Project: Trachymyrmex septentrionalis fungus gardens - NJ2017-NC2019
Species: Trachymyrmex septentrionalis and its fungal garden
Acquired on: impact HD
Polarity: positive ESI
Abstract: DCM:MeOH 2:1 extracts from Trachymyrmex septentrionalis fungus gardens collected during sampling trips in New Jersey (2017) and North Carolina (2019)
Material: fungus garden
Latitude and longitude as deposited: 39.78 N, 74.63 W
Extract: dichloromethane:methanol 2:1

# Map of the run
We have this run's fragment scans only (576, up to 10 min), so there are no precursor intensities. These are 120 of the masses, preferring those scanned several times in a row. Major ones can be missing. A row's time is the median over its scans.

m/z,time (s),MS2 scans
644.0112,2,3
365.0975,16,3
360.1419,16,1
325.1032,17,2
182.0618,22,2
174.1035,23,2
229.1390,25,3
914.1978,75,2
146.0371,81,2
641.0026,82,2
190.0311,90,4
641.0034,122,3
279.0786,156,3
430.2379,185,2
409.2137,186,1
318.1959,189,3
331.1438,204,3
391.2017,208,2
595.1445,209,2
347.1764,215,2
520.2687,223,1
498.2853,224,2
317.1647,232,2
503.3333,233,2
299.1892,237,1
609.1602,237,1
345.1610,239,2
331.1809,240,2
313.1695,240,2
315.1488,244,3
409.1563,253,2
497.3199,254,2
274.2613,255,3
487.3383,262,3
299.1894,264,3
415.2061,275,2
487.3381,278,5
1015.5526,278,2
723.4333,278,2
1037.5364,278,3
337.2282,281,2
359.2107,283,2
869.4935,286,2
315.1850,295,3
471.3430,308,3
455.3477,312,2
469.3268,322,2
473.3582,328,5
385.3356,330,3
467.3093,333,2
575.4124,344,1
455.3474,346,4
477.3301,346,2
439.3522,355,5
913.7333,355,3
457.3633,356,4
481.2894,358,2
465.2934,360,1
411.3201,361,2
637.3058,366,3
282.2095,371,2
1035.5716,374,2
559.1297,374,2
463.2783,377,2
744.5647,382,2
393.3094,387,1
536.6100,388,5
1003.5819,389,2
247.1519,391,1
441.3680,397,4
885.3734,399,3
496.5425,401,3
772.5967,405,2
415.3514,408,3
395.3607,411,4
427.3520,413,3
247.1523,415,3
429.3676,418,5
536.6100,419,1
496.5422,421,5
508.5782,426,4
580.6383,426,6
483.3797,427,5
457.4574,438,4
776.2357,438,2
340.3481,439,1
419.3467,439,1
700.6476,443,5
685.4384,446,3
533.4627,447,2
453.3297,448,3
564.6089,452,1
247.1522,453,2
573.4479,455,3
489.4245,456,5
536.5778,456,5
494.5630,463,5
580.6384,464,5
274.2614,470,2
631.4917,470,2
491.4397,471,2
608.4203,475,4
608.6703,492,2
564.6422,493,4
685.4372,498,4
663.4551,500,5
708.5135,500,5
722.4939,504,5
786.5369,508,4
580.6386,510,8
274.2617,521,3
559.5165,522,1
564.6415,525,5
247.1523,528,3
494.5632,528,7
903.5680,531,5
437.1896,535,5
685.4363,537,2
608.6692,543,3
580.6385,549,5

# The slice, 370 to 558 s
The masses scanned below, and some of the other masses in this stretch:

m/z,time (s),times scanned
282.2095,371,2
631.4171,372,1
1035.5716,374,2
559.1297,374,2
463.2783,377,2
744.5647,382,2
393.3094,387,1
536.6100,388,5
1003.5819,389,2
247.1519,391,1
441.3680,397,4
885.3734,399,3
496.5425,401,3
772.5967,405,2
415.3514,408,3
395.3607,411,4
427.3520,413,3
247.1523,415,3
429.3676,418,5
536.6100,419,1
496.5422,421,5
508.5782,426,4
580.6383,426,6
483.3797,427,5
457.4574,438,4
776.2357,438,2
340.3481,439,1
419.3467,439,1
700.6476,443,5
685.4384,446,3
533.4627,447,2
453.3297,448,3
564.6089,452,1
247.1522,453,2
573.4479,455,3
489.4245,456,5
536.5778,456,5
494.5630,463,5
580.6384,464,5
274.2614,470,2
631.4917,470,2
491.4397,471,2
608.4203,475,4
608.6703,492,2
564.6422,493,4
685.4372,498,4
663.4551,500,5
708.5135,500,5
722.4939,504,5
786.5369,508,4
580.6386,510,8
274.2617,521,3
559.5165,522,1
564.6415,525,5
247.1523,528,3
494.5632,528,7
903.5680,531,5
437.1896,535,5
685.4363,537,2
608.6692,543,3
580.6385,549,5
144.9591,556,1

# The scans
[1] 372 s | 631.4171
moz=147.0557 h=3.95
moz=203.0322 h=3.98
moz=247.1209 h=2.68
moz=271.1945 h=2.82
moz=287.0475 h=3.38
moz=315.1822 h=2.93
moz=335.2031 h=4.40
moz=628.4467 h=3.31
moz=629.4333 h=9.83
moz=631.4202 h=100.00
Best ion formula, uncertain: C35H60NaO8+. This scan alone may not settle the call.

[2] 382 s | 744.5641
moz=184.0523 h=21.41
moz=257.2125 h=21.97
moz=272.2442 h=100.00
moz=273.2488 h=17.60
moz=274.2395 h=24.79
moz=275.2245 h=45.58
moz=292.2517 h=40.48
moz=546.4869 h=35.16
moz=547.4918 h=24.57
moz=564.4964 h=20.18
Best ion formula, uncertain: C41H78NO10+.

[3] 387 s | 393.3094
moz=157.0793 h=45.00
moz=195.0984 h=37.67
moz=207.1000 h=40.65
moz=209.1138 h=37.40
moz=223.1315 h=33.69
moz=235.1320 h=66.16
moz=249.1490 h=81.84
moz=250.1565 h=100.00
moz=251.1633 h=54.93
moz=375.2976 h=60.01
Losses from the precursor: H2O to 375.2976. No confident formula. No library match.

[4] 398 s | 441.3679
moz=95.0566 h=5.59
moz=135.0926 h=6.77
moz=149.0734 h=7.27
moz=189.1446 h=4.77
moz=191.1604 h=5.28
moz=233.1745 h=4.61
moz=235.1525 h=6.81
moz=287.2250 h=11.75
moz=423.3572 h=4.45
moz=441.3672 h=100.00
Losses from the precursor: H2O to 423.3572. No confident formula. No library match.

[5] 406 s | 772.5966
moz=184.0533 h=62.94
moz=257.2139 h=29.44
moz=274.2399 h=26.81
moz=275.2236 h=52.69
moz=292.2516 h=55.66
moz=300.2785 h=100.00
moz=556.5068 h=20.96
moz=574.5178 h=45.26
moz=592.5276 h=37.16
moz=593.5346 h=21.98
No confident formula. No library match.

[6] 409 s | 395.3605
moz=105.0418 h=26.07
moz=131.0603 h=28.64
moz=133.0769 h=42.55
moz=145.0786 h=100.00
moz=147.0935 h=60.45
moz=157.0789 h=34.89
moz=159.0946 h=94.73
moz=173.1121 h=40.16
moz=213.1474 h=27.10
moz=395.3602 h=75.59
By mass alone: 131.0603 C8H7N2+. No confident formula. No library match.

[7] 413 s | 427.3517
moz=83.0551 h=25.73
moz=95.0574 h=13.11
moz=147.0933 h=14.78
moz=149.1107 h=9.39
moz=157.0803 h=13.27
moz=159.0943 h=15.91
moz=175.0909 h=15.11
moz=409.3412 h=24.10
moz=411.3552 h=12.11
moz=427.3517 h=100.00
Losses from the precursor: H2O to 409.3412. No confident formula. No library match.

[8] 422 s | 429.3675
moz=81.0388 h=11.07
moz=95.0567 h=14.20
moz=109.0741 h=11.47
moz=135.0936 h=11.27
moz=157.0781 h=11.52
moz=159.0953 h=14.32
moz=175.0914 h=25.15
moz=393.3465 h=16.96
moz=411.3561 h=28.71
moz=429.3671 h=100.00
Losses from the precursor: H2O to 411.3561, 2 H2O to 393.3465. No confident formula. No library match.

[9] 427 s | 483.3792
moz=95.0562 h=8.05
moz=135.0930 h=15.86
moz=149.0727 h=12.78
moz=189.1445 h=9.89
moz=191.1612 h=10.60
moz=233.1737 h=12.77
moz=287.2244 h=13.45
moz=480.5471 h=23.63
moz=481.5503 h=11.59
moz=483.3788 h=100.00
No confident formula. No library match.

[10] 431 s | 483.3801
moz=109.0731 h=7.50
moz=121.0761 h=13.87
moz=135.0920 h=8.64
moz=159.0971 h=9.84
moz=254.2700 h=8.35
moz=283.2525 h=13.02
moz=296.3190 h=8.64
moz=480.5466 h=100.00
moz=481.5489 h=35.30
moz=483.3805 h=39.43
By mass alone: 135.0920 C8H11N2+, 121.0761 C7H9N2+. No confident formula. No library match.

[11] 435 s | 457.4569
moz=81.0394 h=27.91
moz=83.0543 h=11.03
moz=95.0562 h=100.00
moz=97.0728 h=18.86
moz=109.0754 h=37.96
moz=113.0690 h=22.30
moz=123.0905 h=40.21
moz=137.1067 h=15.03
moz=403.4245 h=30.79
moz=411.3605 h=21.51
Losses from the precursor: 3 H2O to 403.4245. No confident formula. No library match.

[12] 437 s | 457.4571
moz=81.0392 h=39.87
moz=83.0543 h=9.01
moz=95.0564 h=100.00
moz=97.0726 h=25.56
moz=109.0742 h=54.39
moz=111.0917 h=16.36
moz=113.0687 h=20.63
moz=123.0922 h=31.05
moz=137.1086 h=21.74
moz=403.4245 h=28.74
Losses from the precursor: 3 H2O to 403.4245. By mass alone: 111.0917 C6H11N2+. No confident formula. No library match.

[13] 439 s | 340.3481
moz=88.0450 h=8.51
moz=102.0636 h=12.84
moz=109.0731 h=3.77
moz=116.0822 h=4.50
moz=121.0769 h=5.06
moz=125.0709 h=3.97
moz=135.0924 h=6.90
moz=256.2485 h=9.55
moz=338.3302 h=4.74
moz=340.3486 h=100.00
By mass alone: 125.0709 C6H9N2O+, 116.0822 C4H10N3O+. No confident formula. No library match.

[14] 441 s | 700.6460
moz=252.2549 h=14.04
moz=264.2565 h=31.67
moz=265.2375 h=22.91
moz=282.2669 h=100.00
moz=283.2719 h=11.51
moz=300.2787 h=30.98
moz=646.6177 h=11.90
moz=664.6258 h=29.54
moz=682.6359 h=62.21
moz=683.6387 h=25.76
Best ion formula, uncertain: C42H86NO6+. This scan alone may not settle the call.

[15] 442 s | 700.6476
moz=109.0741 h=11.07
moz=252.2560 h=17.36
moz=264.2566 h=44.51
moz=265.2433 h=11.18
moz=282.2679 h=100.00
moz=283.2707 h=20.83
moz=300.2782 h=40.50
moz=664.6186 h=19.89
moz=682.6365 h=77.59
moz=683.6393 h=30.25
Best ion formula, uncertain: C42H86NO6+. This scan alone may not settle the call.

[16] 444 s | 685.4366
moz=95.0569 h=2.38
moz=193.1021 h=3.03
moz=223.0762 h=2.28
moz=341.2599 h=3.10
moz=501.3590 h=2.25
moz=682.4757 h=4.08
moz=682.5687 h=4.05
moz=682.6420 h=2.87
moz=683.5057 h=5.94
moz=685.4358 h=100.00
Composition C42H63NaO4P+; not identified further. Another ion of the same compound would help confirm this.

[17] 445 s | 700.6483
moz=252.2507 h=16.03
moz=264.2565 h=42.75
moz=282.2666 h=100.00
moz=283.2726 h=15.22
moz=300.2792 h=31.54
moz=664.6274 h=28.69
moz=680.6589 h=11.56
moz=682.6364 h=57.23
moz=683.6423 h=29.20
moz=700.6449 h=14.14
Best ion formula, uncertain: C42H86NO6+. This scan alone may not settle the call. Some main peaks are unassigned, so the spectrum may be mixed.

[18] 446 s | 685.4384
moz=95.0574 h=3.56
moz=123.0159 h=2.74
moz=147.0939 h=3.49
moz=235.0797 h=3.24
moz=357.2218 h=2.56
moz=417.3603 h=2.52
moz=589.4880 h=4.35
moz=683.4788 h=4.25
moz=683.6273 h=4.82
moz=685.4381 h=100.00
Best ion formula, uncertain: C42H63NaO4P+. Another ion of the same compound would help confirm this.

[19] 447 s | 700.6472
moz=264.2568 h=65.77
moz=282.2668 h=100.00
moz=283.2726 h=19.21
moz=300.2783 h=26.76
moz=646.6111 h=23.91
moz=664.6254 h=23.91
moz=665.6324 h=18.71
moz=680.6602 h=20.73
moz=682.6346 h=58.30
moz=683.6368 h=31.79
Best ion formula, uncertain: C42H86NO6+. This scan alone may not settle the call.

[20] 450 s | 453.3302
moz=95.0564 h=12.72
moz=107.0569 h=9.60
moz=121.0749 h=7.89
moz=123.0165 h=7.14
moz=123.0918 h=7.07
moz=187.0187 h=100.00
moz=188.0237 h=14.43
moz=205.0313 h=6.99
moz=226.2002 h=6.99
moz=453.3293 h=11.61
By mass alone: 123.0918 C7H11N2+. No confident formula. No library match.

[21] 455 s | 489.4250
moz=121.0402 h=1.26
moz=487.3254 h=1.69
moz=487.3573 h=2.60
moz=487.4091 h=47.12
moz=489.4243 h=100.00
Ranked ion formulas (unconfirmed): C31H57N2S+, score 0.09. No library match.

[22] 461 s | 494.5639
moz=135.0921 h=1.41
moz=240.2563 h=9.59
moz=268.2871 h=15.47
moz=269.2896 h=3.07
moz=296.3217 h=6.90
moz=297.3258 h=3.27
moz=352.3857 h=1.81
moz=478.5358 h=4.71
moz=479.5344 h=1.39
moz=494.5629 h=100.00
By mass alone: 135.0921 C8H11N2+. No confident formula. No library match.

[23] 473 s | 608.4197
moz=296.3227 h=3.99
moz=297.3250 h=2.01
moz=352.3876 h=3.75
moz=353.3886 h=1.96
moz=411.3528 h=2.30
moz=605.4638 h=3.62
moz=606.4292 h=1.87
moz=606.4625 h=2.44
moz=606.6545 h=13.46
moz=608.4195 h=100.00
Best ion formula, uncertain: C36H60NNaO3P+. Another ion of the same compound would help confirm this.

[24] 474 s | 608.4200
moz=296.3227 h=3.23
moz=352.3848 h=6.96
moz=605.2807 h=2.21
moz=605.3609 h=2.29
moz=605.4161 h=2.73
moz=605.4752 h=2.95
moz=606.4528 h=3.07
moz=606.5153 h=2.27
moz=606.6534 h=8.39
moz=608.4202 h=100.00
Best ion formula, uncertain: C36H60NNaO3P+. Another ion of the same compound would help confirm this.

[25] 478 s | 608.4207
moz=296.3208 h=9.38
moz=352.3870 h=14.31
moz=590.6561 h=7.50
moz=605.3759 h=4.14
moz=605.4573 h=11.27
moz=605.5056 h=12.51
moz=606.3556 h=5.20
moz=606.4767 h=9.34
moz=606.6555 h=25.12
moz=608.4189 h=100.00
Best ion formula, uncertain: C36H60NNaO3P+. Another ion of the same compound would help confirm this.

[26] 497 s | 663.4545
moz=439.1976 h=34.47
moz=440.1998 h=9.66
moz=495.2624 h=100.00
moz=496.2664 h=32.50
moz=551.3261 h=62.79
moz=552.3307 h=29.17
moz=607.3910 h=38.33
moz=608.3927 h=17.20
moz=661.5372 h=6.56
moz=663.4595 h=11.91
Composition C42H64O4P+; not identified further. This scan alone may not settle the call.

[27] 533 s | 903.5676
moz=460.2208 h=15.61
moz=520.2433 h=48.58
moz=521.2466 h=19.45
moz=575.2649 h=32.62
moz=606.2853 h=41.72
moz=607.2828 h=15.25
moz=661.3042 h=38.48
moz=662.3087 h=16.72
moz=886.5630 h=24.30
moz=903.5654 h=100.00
Likely formula C55H74N4O7 ([M+H]+, ion C55H75N4O7+). This scan alone may not settle the call.
Annotated peaks: m/z 903.5654 C55H75N4O7+ (precursor); m/z 886.5630 C55H74N4O6+•; m/z 661.3042 C41H43NO7+•; m/z 606.2853 C38H40NO6+; m/z 575.2649 C35H35N4O4+; m/z 520.2433 C29H34N3O6+; m/z 460.2208 C24H32N2O7+•

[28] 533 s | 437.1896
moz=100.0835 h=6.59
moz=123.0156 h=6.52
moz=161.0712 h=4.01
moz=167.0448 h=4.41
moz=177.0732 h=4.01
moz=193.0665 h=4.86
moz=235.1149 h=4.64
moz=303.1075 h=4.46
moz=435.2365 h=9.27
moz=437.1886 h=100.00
Best ion formula, uncertain: C25H29N2O3S+. This scan alone may not settle the call.

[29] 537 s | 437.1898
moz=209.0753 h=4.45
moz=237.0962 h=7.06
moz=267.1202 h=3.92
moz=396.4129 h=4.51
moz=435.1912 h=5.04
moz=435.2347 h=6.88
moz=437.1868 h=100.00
Best ion formula, uncertain: C25H29N2O3S+. This scan alone may not settle the call.

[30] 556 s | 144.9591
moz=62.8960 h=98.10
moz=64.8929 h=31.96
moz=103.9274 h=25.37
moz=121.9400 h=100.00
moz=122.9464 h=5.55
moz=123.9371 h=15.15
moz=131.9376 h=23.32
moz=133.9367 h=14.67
Reads as inorganic or metal-containing ion.

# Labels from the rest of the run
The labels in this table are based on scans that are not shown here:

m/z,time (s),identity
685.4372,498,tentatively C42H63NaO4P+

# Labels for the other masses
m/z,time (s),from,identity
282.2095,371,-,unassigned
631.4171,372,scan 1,tentatively C35H60NaO8+
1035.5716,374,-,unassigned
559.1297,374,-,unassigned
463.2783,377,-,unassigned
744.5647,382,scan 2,tentatively C41H78NO10+
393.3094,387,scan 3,unassigned
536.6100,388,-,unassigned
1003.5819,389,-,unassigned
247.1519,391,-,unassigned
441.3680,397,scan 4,unassigned
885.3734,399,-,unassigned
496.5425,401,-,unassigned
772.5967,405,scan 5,unassigned
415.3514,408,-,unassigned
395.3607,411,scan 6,unassigned
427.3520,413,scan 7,unassigned
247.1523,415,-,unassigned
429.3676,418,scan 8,unassigned
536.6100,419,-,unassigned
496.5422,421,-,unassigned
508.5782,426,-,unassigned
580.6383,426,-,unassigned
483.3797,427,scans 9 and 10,unassigned
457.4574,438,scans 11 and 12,unassigned
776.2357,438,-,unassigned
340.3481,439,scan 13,unassigned
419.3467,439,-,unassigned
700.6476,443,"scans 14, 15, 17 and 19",tentatively C42H86NO6+
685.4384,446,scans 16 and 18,probably C42H63NaO4P+
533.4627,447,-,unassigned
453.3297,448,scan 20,unassigned
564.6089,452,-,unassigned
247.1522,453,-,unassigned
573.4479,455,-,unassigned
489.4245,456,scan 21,unassigned
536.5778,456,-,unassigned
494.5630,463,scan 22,unassigned
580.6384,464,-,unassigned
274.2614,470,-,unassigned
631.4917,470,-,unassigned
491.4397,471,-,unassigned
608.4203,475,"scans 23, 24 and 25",tentatively C36H60NNaO3P+
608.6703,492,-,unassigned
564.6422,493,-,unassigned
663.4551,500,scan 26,probably C42H64O4P+
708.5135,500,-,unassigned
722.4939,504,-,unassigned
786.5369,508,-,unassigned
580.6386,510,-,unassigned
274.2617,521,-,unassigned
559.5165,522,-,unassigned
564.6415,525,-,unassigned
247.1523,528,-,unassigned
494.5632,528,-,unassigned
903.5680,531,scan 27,probably C55H74N4O7 [M+H]+
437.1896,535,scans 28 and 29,tentatively C25H29N2O3S+
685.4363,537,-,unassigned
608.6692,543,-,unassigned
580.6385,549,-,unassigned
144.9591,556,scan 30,probably an inorganic or metal-containing ion